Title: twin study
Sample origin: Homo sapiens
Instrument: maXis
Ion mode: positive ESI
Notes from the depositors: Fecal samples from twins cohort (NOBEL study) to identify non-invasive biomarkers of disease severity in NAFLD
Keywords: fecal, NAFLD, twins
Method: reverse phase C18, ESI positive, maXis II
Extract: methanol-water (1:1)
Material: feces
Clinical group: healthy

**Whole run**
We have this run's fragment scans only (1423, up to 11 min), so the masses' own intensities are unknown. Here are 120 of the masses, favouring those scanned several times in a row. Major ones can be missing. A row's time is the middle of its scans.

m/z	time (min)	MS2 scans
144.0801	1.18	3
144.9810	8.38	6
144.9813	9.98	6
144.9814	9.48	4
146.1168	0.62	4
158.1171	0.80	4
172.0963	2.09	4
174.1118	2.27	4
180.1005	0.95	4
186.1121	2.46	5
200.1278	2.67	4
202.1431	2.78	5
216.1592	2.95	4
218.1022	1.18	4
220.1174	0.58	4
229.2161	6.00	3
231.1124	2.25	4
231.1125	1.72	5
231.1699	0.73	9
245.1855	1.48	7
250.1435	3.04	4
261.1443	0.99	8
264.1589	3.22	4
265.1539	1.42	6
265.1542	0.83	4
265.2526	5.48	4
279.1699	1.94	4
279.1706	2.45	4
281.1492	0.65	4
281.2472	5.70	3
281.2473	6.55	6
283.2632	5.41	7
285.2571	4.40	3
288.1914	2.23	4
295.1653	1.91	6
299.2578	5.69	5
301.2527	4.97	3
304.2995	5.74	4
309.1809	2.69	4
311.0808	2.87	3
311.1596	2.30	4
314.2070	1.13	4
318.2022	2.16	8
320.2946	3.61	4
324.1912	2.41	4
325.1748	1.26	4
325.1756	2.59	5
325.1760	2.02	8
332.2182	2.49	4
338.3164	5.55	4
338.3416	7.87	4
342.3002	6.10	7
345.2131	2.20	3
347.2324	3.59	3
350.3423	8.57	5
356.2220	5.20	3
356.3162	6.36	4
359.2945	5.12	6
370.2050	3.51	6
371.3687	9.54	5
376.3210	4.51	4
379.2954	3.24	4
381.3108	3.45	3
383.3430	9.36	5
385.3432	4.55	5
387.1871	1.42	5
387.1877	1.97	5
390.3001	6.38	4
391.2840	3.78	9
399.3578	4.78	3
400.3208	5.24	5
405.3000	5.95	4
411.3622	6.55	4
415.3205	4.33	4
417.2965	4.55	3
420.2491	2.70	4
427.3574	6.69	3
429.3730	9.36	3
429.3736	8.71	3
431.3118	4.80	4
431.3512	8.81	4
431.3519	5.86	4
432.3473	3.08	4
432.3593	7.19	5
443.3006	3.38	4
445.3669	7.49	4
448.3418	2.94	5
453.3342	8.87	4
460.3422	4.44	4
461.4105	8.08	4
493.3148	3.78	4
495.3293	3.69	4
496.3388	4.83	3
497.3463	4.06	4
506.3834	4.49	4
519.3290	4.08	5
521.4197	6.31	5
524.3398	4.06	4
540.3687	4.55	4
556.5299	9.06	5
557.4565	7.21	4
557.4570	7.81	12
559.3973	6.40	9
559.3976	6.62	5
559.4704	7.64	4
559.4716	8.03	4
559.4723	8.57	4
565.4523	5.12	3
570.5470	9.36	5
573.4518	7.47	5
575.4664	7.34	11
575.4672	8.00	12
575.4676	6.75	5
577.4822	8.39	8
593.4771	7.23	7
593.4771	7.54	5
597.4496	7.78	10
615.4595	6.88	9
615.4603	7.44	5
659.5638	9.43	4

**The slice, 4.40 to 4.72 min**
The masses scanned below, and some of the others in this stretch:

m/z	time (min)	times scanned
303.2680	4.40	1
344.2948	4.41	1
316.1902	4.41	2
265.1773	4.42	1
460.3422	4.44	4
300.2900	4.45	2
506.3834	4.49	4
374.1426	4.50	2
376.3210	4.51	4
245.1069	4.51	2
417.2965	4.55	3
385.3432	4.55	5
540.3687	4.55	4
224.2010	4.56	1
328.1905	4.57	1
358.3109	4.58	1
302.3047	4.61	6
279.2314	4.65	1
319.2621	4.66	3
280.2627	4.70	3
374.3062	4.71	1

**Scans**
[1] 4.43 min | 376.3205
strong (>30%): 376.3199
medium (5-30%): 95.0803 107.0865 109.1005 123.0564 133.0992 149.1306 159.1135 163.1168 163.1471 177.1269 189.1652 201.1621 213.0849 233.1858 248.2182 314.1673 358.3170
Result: Ion formula C24H42NO2+; adduct and structure open.

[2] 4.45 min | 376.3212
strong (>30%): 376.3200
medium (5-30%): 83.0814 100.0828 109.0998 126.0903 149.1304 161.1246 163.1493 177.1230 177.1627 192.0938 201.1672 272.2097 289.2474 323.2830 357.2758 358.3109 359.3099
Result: Best ion formula, uncertain: C24H42NO2+.

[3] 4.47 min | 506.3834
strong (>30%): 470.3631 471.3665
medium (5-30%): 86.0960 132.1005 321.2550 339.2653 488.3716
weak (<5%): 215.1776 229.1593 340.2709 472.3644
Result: Ion formula C30H52NO5+; adduct and structure open.

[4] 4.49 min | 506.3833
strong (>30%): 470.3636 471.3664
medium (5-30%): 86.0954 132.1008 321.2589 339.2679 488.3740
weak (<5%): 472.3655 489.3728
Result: Likely formula C30H51NO5 ([M+H]+, ion C30H52NO5+).

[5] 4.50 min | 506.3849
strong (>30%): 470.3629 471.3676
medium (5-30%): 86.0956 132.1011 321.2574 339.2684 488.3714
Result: Ion formula C30H52NO5+; adduct and structure open.

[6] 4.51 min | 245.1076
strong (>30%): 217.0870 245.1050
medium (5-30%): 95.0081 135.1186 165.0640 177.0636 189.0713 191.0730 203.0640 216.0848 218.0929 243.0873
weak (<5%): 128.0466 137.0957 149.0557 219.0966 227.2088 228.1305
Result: Best ion formula, uncertain: C17H13N2+. A better scan would help confirm this.

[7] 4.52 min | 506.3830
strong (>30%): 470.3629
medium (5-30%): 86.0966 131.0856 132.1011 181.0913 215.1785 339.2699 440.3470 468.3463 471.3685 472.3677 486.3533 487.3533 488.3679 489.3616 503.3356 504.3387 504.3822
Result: Likely formula C30H51NO5 ([M+H]+, ion C30H52NO5+).

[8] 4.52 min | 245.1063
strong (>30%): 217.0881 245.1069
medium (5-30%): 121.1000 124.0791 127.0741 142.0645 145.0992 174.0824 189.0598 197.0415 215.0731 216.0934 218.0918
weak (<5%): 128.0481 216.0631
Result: Best ion formula, uncertain: C17H13N2+. A better scan would help confirm this.

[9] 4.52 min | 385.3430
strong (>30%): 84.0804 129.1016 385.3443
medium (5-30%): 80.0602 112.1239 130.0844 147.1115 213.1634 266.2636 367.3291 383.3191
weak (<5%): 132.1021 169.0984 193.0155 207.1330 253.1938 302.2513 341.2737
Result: Small ions: 147.1115 C6H15N2O2+, 129.1016 C6H13N2O+, 84.0804 C5H10N+. No formula scored well. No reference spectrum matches.

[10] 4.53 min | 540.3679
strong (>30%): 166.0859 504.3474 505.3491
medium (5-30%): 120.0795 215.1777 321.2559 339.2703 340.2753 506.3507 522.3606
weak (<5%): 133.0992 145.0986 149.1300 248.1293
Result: Ion formula C33H50NO5+; adduct and structure open. A better scan would help confirm this.

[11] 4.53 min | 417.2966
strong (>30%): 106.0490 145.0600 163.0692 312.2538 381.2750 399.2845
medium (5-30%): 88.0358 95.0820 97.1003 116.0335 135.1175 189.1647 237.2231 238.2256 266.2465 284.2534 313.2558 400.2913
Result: Best ion formula, uncertain: C21H41N2O6+. A better scan would help confirm this.

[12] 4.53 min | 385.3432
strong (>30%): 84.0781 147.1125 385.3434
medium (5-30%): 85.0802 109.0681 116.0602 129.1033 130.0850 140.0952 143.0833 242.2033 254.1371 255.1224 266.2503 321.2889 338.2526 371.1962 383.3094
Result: Small ions: 147.1125 C6H15N2O2+. No formula scored well. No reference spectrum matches.

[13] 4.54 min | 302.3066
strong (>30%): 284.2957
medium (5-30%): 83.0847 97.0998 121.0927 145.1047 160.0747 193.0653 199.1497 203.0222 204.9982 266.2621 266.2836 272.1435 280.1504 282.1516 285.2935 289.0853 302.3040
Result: Precursor loses H2O to 284.2957, 2 H2O to 266.2836. Small ions: 83.0847 C6H11+. No formula scored well. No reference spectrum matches.

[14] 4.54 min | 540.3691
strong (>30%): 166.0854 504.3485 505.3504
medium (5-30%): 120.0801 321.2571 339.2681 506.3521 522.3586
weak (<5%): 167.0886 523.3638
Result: Level 2: Phenylalanine conjugated chenodeoxycholic acid | C33H49NO5 | [M+H]+ | CC(CCC(=O)NC(Cc1ccccc1)C(=O)O)C1CCC2C3C(O)CC4CC(O)CCC4(C)C3CCC12C.
Annotated peaks: 120.0801 = C8H10N+ phenylalanine immonium | 166.0854 = C9H12NO2+ from *NC(Cc1ccccc1)C(=O)O

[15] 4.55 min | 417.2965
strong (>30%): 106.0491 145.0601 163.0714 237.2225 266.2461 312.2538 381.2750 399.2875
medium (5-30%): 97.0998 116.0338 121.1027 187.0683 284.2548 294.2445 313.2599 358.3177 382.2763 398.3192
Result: Best ion formula, uncertain: C21H41N2O6+. A better scan would help confirm this.

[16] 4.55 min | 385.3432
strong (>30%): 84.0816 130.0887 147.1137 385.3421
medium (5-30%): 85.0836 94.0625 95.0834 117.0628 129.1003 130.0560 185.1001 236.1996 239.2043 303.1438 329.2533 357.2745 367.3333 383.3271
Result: Ion formula C22H45N2O3+; adduct and structure open. A better scan would help confirm this.

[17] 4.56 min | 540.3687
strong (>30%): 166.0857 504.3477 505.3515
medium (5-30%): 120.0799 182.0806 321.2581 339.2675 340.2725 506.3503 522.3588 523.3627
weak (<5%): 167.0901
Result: Ion formula C33H50NO5+; adduct and structure open.

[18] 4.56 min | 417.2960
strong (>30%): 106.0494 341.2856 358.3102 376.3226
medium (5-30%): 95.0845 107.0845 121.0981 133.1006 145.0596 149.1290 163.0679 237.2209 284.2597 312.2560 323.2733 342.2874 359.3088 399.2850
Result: Best ion formula, uncertain: C21H41N2O6+. A better scan would help confirm this. Much of the strong signal is not assigned to this ion.

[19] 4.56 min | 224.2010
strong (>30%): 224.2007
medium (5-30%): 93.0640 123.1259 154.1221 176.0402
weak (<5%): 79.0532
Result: Best ion formula, uncertain: C14H26NO+. A better scan would help confirm this.

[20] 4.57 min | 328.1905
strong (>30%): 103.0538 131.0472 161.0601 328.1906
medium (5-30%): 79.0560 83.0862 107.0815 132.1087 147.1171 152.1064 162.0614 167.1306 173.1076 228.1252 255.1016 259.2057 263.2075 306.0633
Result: Best ion formula, uncertain: C20H26NO3+.

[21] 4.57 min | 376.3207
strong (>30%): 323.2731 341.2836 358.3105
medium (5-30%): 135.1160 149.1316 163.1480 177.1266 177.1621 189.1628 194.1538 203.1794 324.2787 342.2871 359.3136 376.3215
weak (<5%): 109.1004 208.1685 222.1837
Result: Ion formula C24H42NO2+; adduct and structure open. A better scan would help confirm this.

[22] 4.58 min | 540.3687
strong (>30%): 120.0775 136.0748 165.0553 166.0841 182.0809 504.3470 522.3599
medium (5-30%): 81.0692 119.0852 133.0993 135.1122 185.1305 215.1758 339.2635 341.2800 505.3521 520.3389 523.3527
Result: Likely formula C33H49NO5 ([M+H]+, ion C33H50NO5+).

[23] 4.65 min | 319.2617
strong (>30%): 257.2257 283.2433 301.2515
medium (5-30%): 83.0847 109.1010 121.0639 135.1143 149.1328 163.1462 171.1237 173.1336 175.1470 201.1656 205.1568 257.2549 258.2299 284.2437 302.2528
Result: Best ion formula, uncertain: C21H35O2+.
Candidates, with the chance of each: Pregnanetriol, CC(O)C1(O)CCC2C3CCC4CC(O)CCC4(C)C3CCC21C as [M+H-H2O]+ (0.08) | 3alpha-hydroxy-5alpha-pregnan-20-one, CC(=O)C1CCC2C3CCC4CC(O)CCC4(C)C3CCC12C as [M+H]+ (0.04) | 5alpha-pregnan-20beta-ol-3-one, CC(O)C1CCC2C3CCC4CC(=O)CCC4(C)C3CCC12C as [M+H]+ (0.03) | something else (0.85)
Annotated peaks: 83.0847 = C6H11+ | 109.1010 = C8H13+ | 121.0639 = C8H9O+ | 163.1462 = C12H19+ | 175.1470 = C13H19+ | 205.1568 = C14H21O+ | 257.2257 = C19H29+ (C2H6O2 lost) | 301.2515 = C21H33O+ (H2O lost)

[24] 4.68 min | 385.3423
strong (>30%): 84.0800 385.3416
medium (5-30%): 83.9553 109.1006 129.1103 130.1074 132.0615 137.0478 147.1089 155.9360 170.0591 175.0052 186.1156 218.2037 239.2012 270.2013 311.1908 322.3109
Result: [M+H]+ of C22H44N2O3; a weak lead is Lys-C16:0, CCCCCCCCCCCCCCCC(=O)NC(CCCCN)C(=O)O or something close to it. Class: Carboxylic acids and derivatives.
Candidates for C22H44N2O3 [M+H]+, with the chance of each: Lys-C16:0, CCCCCCCCCCCCCCCC(=O)NC(CCCCN)C(=O)O (0.10) | 2-amino-6-(hexadecanoylamino)hexanoic acid, CCCCCCCCCCCCCCCC(=O)NCCCCC(N)C(=O)O (0.10) | something else (0.80)
Annotated peaks: 84.0800 = C5H10N+ | 109.1006 = C8H13+ | 385.3416 = precursor

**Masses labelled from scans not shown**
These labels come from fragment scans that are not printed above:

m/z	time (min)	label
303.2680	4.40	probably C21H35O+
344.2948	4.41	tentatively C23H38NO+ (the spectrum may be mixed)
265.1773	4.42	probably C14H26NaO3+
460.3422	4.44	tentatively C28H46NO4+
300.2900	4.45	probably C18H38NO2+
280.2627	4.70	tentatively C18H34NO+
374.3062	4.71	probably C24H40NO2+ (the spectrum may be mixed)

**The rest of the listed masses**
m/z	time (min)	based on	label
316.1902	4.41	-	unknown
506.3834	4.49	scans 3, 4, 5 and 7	probably C30H51NO5 [M+H]+
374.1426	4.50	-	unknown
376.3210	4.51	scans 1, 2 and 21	probably C24H42NO2+
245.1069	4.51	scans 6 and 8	tentatively C17H13N2+
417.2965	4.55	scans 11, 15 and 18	tentatively C21H41N2O6+
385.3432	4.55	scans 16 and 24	tentatively Lys-C16:0 or an isomer, C22H44N2O3 [M+H]+
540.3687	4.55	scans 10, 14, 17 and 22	putatively Phenylalanine conjugated chenodeoxycholic acid, C33H49NO5 [M+H]+
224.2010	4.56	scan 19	tentatively C14H26NO+
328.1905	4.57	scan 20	tentatively C20H26NO3+
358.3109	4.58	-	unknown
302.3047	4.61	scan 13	unknown
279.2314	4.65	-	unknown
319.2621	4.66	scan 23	tentatively C21H35O2+